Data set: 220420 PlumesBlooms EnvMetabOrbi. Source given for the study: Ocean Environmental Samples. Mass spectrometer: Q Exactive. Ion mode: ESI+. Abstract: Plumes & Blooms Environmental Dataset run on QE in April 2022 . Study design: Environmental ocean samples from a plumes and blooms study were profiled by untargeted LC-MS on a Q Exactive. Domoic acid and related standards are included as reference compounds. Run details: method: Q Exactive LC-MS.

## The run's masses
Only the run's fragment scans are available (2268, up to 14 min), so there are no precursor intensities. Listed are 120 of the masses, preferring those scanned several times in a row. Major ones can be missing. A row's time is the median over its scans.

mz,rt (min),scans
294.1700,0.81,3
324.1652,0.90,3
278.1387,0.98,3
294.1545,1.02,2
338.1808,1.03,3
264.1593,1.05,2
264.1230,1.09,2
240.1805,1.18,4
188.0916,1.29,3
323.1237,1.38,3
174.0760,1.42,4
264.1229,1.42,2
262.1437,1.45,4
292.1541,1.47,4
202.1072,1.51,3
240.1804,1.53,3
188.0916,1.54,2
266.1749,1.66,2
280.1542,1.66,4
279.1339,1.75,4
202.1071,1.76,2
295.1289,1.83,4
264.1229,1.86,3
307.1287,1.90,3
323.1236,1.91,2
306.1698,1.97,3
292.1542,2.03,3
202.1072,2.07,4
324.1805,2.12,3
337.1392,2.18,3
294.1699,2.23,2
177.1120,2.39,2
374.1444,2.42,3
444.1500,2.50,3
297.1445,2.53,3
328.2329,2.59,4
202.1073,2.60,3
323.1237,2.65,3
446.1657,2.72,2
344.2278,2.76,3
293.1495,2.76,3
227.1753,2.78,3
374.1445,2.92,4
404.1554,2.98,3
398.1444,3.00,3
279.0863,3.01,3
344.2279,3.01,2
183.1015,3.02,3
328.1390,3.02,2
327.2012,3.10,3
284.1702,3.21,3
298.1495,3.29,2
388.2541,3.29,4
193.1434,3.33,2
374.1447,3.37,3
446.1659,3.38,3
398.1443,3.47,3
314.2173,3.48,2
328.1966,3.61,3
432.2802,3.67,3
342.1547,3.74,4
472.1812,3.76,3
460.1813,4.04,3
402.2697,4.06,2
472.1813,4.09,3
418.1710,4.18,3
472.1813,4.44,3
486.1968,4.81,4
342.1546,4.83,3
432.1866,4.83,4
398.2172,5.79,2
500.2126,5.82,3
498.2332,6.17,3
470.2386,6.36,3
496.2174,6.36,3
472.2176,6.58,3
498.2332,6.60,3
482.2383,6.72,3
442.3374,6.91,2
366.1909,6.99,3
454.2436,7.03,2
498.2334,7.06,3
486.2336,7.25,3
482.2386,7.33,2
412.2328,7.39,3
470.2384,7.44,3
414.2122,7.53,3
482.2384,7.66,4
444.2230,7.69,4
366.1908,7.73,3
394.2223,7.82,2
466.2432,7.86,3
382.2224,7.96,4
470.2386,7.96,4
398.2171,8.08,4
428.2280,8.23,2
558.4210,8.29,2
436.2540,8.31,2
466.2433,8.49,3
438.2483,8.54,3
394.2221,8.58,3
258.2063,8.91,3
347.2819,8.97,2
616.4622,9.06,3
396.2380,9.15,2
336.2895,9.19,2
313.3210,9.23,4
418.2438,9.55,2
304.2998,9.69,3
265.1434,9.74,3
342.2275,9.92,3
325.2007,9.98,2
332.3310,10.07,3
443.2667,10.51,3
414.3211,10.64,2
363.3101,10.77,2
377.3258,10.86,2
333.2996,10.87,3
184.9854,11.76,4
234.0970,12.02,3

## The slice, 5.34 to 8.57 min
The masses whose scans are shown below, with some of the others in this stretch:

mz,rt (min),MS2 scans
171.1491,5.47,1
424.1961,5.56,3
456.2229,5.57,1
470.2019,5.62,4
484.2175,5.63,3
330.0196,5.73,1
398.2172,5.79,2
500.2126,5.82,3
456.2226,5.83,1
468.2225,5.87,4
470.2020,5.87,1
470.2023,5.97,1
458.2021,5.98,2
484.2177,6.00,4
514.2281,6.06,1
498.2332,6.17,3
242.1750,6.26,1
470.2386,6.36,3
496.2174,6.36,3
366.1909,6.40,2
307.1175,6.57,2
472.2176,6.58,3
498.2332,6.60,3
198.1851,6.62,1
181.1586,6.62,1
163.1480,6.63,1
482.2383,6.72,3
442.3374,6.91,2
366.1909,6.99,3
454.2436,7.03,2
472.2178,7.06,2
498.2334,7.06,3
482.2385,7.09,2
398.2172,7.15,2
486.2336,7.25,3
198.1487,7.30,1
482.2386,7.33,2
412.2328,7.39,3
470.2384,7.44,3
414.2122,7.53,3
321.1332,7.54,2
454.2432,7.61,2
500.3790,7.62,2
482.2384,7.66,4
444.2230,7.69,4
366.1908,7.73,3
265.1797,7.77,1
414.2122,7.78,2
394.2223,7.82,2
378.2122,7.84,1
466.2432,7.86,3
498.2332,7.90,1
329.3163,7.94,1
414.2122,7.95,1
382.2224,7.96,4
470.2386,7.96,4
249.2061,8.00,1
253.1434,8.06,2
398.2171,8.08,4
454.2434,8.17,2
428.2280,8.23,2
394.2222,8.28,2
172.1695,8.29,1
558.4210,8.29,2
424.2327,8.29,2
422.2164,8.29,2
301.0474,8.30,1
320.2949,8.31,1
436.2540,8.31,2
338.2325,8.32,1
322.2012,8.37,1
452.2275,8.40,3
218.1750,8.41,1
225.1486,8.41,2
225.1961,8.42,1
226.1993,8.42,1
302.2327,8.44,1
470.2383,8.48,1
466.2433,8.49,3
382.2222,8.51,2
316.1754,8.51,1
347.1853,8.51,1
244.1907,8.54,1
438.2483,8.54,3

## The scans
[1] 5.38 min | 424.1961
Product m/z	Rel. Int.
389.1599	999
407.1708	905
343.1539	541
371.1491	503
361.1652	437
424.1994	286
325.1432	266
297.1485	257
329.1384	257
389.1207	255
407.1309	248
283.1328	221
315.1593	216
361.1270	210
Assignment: Likely formula C21H26O8 ([M+NH4]+, ion C21H30NO8+). Confidence 0.95.
Peak formulas, by exact mass:
m/z 283.1328 C18H19O3+
m/z 297.1485 C19H21O3+
m/z 315.1593 C19H23O4+ loss of C2H7NO4
m/z 325.1432 C20H21O4+
m/z 329.1384 C19H21O5+
m/z 343.1539 C20H23O5+
m/z 361.1652 C20H25O6+ loss of CH5NO2
m/z 371.1491 C21H23O6+ loss of 2 H2O + NH3
m/z 389.1599 C21H25O7+ loss of H2O + NH3
m/z 407.1708 C21H27O8+ loss of NH3
m/z 424.1994 C21H30NO8+ (precursor)

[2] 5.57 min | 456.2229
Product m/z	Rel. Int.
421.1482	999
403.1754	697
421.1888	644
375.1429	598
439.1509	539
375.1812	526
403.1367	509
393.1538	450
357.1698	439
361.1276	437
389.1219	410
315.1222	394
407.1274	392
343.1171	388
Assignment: Likely formula C22H30O9 ([M+NH4]+, ion C22H34NO9+). Confidence 0.98.
Peak formulas, by exact mass:
m/z 343.1171 C19H19O6+
m/z 357.1698 C21H25O5+
m/z 361.1276 C19H21O7+
m/z 375.1429 C20H23O7+
m/z 375.1812 C21H27O6+
m/z 393.1538 C20H25O8+
m/z 403.1754 C22H27O7+ loss of 2 H2O + NH3

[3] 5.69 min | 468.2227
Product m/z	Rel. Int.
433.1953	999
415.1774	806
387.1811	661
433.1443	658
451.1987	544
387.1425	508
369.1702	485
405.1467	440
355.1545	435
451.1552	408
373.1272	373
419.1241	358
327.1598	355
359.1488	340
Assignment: Composition C23H34NO9+; not identified further.

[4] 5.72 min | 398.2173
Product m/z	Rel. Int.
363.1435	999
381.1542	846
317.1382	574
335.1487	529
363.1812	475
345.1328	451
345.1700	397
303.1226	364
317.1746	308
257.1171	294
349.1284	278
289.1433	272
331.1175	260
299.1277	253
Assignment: Likely formula C20H28O7 ([M+NH4]+, ion C20H32NO7+). Confidence 0.87.
Peak formulas, by exact mass:
m/z 289.1433 C17H21O4+
m/z 299.1277 C18H19O4+
m/z 303.1226 C17H19O5+
m/z 317.1382 C18H21O5+
m/z 317.1746 C19H25O4+
m/z 335.1487 C18H23O6+
m/z 345.1700 C20H25O5+ loss of 2 H2O + NH3
m/z 363.1812 C20H27O6+ loss of H2O + NH3

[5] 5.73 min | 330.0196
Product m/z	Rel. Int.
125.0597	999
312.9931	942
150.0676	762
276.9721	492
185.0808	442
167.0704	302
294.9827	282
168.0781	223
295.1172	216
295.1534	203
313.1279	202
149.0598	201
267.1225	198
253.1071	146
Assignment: Candidate ion formulas, none certain: C13H13ClNO5S+ 0.42; C12H13NO6PS+ 0.34. Precursor loses NH3 to 312.9931, H2O + NH3 to 294.9827. By mass alone: 125.0597 C7H9O2+.

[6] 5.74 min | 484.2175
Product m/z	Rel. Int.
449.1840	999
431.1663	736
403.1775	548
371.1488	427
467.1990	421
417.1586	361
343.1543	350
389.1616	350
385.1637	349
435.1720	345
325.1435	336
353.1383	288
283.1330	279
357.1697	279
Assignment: Composition C23H34NO10+; not identified further.

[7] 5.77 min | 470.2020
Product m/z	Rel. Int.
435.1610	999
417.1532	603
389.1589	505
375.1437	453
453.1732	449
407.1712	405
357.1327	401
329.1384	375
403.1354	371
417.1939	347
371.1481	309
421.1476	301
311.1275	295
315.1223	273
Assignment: Likely formula C22H28O10 ([M+NH4]+, ion C22H32NO10+). Confidence 0.95.
Peak formulas, by exact mass:
m/z 311.1275 C19H19O4+
m/z 329.1384 C19H21O5+
m/z 357.1327 C20H21O6+
m/z 371.1481 C21H23O6+
m/z 375.1437 C20H23O7+
m/z 389.1589 C21H25O7+
m/z 407.1712 C21H27O8+ loss of CH5NO2
m/z 417.1532 C22H25O8+ loss of 2 H2O + NH3

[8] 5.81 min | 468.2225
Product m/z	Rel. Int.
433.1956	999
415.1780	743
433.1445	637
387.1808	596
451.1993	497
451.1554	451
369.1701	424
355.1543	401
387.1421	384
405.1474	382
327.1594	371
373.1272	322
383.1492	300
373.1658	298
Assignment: Composition C23H34NO9+; not identified further.

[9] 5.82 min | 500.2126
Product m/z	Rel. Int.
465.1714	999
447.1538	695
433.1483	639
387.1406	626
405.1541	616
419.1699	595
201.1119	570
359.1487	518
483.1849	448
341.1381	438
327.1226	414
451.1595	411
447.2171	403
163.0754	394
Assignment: Composition C23H34NO11+; not identified further. Confidence 1.00.
Peak formulas, by exact mass:
m/z 163.0754 C10H11O2+
m/z 201.1119 C10H17O4+
m/z 341.1381 C20H21O5+
m/z 359.1487 C20H23O6+
m/z 405.1541 C21H25O8+
m/z 419.1699 C22H27O8+
m/z 433.1483 C22H25O9+
m/z 451.1595 C22H27O10+
m/z 483.1849 C23H31O11+ loss of NH3

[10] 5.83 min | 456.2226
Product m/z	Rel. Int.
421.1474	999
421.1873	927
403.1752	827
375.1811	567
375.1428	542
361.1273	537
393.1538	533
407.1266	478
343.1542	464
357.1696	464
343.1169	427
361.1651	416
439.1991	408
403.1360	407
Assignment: Likely formula C22H30O9 ([M+NH4]+, ion C22H34NO9+). Confidence 0.98.
Peak formulas, by exact mass:
m/z 343.1169 C19H19O6+
m/z 343.1542 C20H23O5+
m/z 357.1696 C21H25O5+
m/z 361.1273 C19H21O7+
m/z 361.1651 C20H25O6+
m/z 375.1428 C20H23O7+
m/z 375.1811 C21H27O6+
m/z 393.1538 C20H25O8+
m/z 403.1752 C22H27O7+ loss of 2 H2O + NH3

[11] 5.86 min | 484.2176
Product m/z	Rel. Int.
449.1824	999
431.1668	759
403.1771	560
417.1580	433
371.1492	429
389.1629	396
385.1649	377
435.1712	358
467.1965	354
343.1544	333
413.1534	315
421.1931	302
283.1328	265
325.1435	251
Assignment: Composition C23H34NO10+; not identified further.

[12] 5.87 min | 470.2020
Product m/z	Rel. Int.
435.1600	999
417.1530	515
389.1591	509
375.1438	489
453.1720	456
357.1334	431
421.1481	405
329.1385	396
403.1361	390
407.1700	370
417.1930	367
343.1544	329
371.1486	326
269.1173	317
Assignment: Likely formula C22H28O10 ([M+NH4]+, ion C22H32NO10+). Confidence 0.95.
Peak formulas, by exact mass:
m/z 329.1385 C19H21O5+
m/z 343.1544 C20H23O5+
m/z 357.1334 C20H21O6+
m/z 371.1486 C21H23O6+
m/z 375.1438 C20H23O7+
m/z 389.1591 C21H25O7+
m/z 407.1700 C21H27O8+ loss of CH5NO2
m/z 421.1481 C21H25O9+

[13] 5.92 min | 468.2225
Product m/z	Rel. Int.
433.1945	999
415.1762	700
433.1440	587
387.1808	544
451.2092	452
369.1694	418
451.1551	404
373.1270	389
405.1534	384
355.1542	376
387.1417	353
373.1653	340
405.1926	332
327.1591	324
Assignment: Composition C23H34NO9+; not identified further.

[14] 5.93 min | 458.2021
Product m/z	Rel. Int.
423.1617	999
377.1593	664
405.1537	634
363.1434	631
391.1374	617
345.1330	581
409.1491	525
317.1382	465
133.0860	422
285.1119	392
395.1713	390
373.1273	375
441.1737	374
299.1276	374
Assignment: Likely formula C21H28O10 ([M+NH4]+, ion C21H32NO10+). Confidence 0.97.
Peak formulas, by exact mass:
m/z 133.0860 C6H13O3+
m/z 299.1276 C18H19O4+
m/z 317.1382 C18H21O5+
m/z 345.1330 C19H21O6+
m/z 363.1434 C19H23O7+
m/z 373.1273 C20H21O7+
m/z 377.1593 C20H25O7+
m/z 395.1713 C20H27O8+ loss of CH5NO2
m/z 405.1537 C21H25O8+ loss of 2 H2O + NH3
m/z 409.1491 C20H25O9+

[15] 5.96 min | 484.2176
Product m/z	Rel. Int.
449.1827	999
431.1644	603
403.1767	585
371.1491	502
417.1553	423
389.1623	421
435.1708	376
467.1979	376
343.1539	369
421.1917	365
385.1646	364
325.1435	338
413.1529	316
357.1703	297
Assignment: Likely formula C23H30O10 ([M+NH4]+, ion C23H34NO10+).

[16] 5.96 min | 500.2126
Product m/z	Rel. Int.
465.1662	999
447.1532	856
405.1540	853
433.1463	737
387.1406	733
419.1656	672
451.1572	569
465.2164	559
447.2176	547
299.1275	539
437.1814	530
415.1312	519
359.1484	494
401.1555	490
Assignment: Composition C23H34NO11+; not identified further. This scan alone may not settle the call.

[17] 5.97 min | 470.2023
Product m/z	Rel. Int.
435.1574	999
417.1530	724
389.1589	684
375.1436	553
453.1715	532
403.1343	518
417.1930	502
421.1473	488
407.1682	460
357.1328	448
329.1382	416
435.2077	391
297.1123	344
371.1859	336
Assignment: Likely formula C22H28O10 ([M+NH4]+, ion C22H32NO10+). Confidence 0.95.
Peak formulas, by exact mass:
m/z 329.1382 C19H21O5+
m/z 357.1328 C20H21O6+
m/z 375.1436 C20H23O7+
m/z 389.1589 C21H25O7+

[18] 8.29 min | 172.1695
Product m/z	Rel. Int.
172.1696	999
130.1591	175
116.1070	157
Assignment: Likely formula C10H21NO ([M+H]+, ion C10H22NO+). Confidence 0.98.
Peak formulas, by exact mass:
m/z 116.1070 C6H14NO+ loss of C4H8
m/z 130.1591 C8H20N+ loss of C2H2O
m/z 172.1696 C10H22NO+ (precursor)
Chance of each structure for C10H21NO [M+H]+:
17% N,N-Dibutylacetamide, CCCCN(CCCC)C(C)=O
83% other

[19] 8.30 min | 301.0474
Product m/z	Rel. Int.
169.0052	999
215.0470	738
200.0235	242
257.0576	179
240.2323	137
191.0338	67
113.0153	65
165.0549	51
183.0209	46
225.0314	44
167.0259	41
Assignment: Candidate ion formulas, none certain: C13H14ClO6+ 0.29. Precursor loses CO2 to 257.0576, C3H2O3 to 215.0470, C5H8O4 to 169.0052.

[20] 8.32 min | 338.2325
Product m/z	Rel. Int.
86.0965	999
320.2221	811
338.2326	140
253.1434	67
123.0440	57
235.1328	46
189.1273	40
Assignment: Likely formula C19H31NO4 ([M+H]+, ion C19H32NO4+). Confidence 0.83.
Peak formulas, by exact mass:
m/z 86.0965 C5H12N+
m/z 123.0440 C7H7O2+
m/z 189.1273 C13H17O+ loss of C6H15NO3
m/z 235.1328 C14H19O3+ loss of C5H13NO
m/z 253.1434 C14H21O4+ loss of C5H11N
m/z 320.2221 C19H30NO3+ loss of H2O
m/z 338.2326 C19H32NO4+ (precursor)

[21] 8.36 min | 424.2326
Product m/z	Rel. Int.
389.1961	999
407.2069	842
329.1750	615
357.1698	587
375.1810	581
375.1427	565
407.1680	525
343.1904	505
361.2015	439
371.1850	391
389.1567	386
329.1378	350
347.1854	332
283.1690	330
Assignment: Likely formula C22H30O7 ([M+NH4]+, ion C22H34NO7+). Confidence 0.97.
Peak formulas, by exact mass:
m/z 283.1690 C19H23O2+
m/z 329.1378 C19H21O5+
m/z 329.1750 C20H25O4+
m/z 343.1904 C21H27O4+
m/z 347.1854 C20H27O5+ loss of C2H7NO2
m/z 357.1698 C21H25O5+
m/z 361.2015 C21H29O5+ loss of CH5NO2
m/z 371.1850 C22H27O5+ loss of 2 H2O + NH3
m/z 375.1810 C21H27O6+
m/z 389.1961 C22H29O6+ loss of H2O + NH3
m/z 407.2069 C22H31O7+ loss of NH3

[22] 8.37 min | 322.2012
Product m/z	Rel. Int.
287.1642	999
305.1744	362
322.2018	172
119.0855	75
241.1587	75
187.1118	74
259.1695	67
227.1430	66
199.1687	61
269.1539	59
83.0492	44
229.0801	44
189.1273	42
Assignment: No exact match. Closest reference: Psilostachyin B, C=C1C(=O)OC2C1CCC(C)=C1CCC(=O)OC12C ([M+NH4]+ 280.1543), shifted by +42.0470 (+C3H6). 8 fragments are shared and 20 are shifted. So [M+NH4]+ of C18H24O4. Treat the relationship as a lead only.
Peak formulas, by exact mass:
m/z 119.0855 C9H11+
m/z 187.1118 C13H15O+ loss of C5H13NO3
m/z 189.1273 C13H17O+ loss of C5H11NO3
m/z 227.1430 C16H19O+
m/z 241.1587 C17H21O+
m/z 259.1695 C17H23O2+ loss of CH5NO2
m/z 269.1539 C18H21O2+ loss of 2 H2O + NH3
m/z 287.1642 C18H23O3+ loss of H2O + NH3
m/z 305.1744 C18H25O4+ loss of NH3
m/z 322.2018 C18H28NO4+ (precursor)

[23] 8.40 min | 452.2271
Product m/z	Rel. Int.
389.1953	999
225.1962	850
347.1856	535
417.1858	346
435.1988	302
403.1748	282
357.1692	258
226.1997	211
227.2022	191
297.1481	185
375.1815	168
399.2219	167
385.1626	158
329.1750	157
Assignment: Likely formula C23H30O8 ([M+NH4]+, ion C23H34NO8+). Confidence 0.93.
Peak formulas, by exact mass:
m/z 329.1750 C20H25O4+ loss of C3H9NO4
m/z 347.1856 C20H27O5+ loss of C3H7NO3
m/z 357.1692 C21H25O5+
m/z 375.1815 C21H27O6+ loss of C2H7NO2
m/z 389.1953 C22H29O6+ loss of CH5NO2
m/z 403.1748 C22H27O7+

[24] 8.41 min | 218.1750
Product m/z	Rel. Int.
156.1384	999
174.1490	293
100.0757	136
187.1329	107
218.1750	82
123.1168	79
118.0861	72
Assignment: Composition C11H24NO3+; not identified further. Confidence 0.98.
Peak formulas, by exact mass:
m/z 100.0757 C5H10NO+ loss of C6H14O2
m/z 118.0861 C5H12NO2+ loss of C6H12O
m/z 123.1168 C9H15+
m/z 156.1384 C9H18NO+ loss of C2H6O2
m/z 174.1490 C9H20NO2+ loss of C2H4O
m/z 187.1329 C10H19O3+ loss of CH5N
m/z 218.1750 C11H24NO3+ (precursor)

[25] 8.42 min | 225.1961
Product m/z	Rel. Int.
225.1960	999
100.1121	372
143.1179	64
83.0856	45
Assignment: C13H24N2O, seen as [M+H]+; assigned to Dicyclohexylurea, O=C(NC1CCCCC1)NC1CCCCC1. Confidence 0.98. Likely class: Organic carbonic acids and derivatives.
Peak formulas, by exact mass:
m/z 83.0856 C6H11+ (piece *C1CCCCC1)
m/z 100.1121 C6H14N+ (piece *NC1CCCCC1)
m/z 143.1179 C7H15N2O+ (piece *NC(=O)NC1CCCCC1)
m/z 225.1960 C13H25N2O+ (precursor)
Chance of each structure for C13H24N2O [M+H]+:
98% Dicyclohexylurea, O=C(NC1CCCCC1)NC1CCCCC1
2% other

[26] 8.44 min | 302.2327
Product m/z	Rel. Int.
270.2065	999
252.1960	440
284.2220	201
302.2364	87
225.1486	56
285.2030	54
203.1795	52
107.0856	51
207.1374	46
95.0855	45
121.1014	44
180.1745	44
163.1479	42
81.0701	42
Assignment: Likely formula C16H31NO4 ([M+H]+, ion C16H32NO4+). Confidence 0.96. Likely class: Fatty Acyls.
Peak formulas, by exact mass:
m/z 81.0701 C6H9+
m/z 95.0855 C7H11+
m/z 107.0856 C8H11+
m/z 121.1014 C9H13+
m/z 163.1479 C12H19+
m/z 180.1745 C12H22N+ loss of C4H10O4
m/z 203.1795 C15H23+
m/z 207.1374 C13H19O2+
m/z 225.1486 C13H21O3+
m/z 252.1960 C15H26NO2+
m/z 270.2065 C15H28NO3+ loss of CH4O
m/z 284.2220 C16H30NO3+ loss of H2O
Chance of each structure for C16H31NO4 [M+H]+:
8% NCCOC(=O)CCCCCCCCCCCCC(=O)O
5% O=C(O)CCCCCCCCCCCCC(=O)NCCO (in silico)
87% other

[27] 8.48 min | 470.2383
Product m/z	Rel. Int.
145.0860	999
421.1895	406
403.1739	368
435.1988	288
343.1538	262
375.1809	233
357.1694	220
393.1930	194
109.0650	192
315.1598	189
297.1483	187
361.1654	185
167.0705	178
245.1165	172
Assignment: Likely formula C23H32O9 ([M+NH4]+, ion C23H36NO9+). Confidence 0.94.
Peak formulas, by exact mass:
m/z 109.0650 C7H9O+
m/z 145.0860 C7H13O3+
m/z 167.0705 C9H11O3+
m/z 245.1165 C15H17O3+
m/z 343.1538 C20H23O5+
m/z 357.1694 C21H25O5+
m/z 361.1654 C20H25O6+
m/z 375.1809 C21H27O6+

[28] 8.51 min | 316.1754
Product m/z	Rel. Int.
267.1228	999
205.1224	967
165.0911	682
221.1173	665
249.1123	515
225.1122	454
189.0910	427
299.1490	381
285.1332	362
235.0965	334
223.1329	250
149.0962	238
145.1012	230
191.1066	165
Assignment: Likely formula C15H22O6 ([M+NH4]+, ion C15H26NO6+). Confidence 0.99.
Peak formulas, by exact mass:
m/z 145.1012 C11H13+
m/z 149.0962 C10H13O+ loss of C5H13NO5
m/z 165.0911 C10H13O2+ loss of C5H13NO4
m/z 189.0910 C12H13O2+
m/z 191.1066 C12H15O2+
m/z 205.1224 C13H17O2+
m/z 221.1173 C13H17O3+
m/z 223.1329 C13H19O3+ loss of C2H7NO3
m/z 225.1122 C12H17O4+ loss of C3H9NO2
m/z 235.0965 C13H15O4+
m/z 249.1123 C14H17O4+
m/z 267.1228 C14H19O5+
m/z 285.1332 C14H21O6+ loss of CH5N
m/z 299.1490 C15H23O6+ loss of NH3

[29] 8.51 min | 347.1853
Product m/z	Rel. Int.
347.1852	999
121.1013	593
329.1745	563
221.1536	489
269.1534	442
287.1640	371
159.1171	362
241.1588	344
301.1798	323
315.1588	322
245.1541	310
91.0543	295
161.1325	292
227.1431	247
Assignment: Composition C20H27O5+; not identified further. Confidence 1.00.
Peak formulas, by exact mass:
m/z 91.0543 C7H7+
m/z 121.1013 C9H13+
m/z 159.1171 C12H15+ loss of C8H12O5
m/z 161.1325 C12H17+ loss of C8H10O5
m/z 221.1536 C14H21O2+ loss of C6H6O3
m/z 227.1431 C16H19O+ loss of C4H8O4
m/z 241.1588 C17H21O+ loss of C3H6O4
m/z 245.1541 C16H21O2+ loss of C4H6O3
m/z 269.1534 C18H21O2+ loss of C2H6O3
m/z 287.1640 C18H23O3+ loss of C2H4O2
m/z 301.1798 C19H25O3+ loss of CH2O2
m/z 315.1588 C19H23O4+ loss of CH4O
m/z 329.1745 C20H25O4+ loss of H2O
m/z 347.1852 C20H27O5+ (precursor)

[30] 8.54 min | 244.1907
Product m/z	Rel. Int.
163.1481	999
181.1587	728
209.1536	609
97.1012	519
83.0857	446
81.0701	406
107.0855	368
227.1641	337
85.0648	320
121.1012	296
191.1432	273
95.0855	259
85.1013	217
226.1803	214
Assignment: Composition C13H26NO3+; not identified further. Confidence 1.00.
Peak formulas, by exact mass:
m/z 81.0701 C6H9+ loss of C7H17NO3
m/z 83.0857 C6H11+ loss of C7H15NO3
m/z 85.0648 C5H9O+ loss of C8H17NO2
m/z 85.1013 C6H13+ loss of C7H13NO3
m/z 95.0855 C7H11+ loss of C6H15NO3
m/z 97.1012 C7H13+ loss of C6H13NO3
m/z 107.0855 C8H11+
m/z 121.1012 C9H13+
m/z 163.1481 C12H19+
m/z 181.1587 C12H21O+ loss of CH5NO2
m/z 191.1432 C13H19O+ loss of 2 H2O + NH3
m/z 209.1536 C13H21O2+ loss of H2O + NH3
m/z 226.1803 C13H24NO2+ loss of H2O
m/z 227.1641 C13H23O3+ loss of NH3

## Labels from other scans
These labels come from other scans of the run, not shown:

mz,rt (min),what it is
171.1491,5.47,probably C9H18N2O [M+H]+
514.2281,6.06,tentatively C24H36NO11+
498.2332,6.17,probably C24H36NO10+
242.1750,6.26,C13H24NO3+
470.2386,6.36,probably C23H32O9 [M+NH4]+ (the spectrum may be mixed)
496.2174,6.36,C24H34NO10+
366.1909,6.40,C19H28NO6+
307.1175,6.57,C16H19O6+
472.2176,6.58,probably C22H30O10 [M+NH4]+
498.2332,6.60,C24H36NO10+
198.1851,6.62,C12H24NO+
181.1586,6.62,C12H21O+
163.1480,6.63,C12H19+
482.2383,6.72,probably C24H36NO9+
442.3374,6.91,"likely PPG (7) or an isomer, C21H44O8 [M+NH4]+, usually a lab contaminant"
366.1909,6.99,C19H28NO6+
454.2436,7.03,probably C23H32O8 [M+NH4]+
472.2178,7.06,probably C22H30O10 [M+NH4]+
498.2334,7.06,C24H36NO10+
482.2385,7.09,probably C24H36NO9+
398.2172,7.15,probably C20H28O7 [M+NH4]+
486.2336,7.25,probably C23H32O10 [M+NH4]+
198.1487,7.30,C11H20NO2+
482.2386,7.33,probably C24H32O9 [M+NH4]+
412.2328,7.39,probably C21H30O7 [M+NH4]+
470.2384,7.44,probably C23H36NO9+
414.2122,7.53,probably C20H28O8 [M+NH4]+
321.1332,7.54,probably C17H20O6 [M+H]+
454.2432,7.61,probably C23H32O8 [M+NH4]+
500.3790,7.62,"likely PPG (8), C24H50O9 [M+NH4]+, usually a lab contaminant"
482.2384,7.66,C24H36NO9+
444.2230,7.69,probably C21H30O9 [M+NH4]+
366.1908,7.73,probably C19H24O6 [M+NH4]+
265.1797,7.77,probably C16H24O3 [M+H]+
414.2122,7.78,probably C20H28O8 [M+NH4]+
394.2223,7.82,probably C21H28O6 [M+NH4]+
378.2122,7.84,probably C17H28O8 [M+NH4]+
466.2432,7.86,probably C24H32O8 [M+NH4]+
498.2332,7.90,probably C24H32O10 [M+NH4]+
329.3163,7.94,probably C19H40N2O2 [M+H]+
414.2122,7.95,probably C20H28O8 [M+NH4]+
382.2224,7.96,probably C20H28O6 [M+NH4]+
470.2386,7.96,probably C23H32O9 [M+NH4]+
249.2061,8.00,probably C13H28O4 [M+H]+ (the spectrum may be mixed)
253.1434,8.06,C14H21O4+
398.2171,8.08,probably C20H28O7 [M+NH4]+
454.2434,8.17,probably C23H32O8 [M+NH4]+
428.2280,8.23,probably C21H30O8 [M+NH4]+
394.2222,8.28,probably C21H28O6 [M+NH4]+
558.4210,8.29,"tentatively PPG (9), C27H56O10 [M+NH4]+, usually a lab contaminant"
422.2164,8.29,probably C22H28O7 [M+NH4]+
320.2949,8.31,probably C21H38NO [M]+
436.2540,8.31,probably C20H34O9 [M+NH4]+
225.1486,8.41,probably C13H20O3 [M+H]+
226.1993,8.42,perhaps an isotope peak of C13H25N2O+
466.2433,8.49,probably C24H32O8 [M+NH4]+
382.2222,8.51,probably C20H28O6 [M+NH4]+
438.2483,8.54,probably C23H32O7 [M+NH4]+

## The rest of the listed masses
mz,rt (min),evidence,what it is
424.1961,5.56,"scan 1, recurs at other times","probably C21H26O8 [M+NH4]+ (perhaps background, or a peak's tail)"
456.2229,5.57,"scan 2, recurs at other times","probably C22H30O9 [M+NH4]+ (perhaps background, or a peak's tail)"
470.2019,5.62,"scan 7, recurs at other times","probably C22H28O10 [M+NH4]+ (perhaps background, or a peak's tail)"
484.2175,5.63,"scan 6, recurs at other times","probably C23H34NO10+ (perhaps background, or a peak's tail)"
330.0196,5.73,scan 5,unassigned
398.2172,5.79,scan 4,probably C20H28O7 [M+NH4]+
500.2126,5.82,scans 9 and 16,C23H34NO11+
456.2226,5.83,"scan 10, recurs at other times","probably C22H30O9 [M+NH4]+ (perhaps background, or a peak's tail)"
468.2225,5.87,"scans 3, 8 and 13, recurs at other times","probably C23H34NO9+ (perhaps background, or a peak's tail)"
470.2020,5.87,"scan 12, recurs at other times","probably C22H28O10 [M+NH4]+ (perhaps background, or a peak's tail)"
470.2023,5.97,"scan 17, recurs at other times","probably C22H28O10 [M+NH4]+ (perhaps background, or a peak's tail)"
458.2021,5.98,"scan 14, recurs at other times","probably C21H28O10 [M+NH4]+ (perhaps background, or a peak's tail)"
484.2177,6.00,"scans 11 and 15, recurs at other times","probably C23H30O10 [M+NH4]+ (perhaps background, or a peak's tail)"
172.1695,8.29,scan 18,probably C10H21NO [M+H]+
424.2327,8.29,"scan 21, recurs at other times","probably C22H30O7 [M+NH4]+ (perhaps background, or a peak's tail)"
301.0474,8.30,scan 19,unassigned
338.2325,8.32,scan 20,probably C19H31NO4 [M+H]+
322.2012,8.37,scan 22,probably C18H24O4 [M+NH4]+
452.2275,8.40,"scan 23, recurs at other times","probably C23H30O8 [M+NH4]+ (perhaps background, or a peak's tail)"
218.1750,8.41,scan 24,C11H24NO3+
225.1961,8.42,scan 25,"Dicyclohexylurea, C13H24N2O [M+H]+, usually a lab contaminant"
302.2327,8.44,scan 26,probably C16H31NO4 [M+H]+
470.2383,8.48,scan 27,probably C23H32O9 [M+NH4]+
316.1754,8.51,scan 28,probably C15H22O6 [M+NH4]+
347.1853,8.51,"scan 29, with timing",probably [M+H-H2O]+ of the molecule that gives 382.2222 (C20H28O6)
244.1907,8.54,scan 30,C13H26NO3+

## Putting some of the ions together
- At 8.51 min, 2 masses probably come from one molecule, C20H28O6: 382.2222 [M+NH4]+ and 347.1853 [M+H-H2O]+.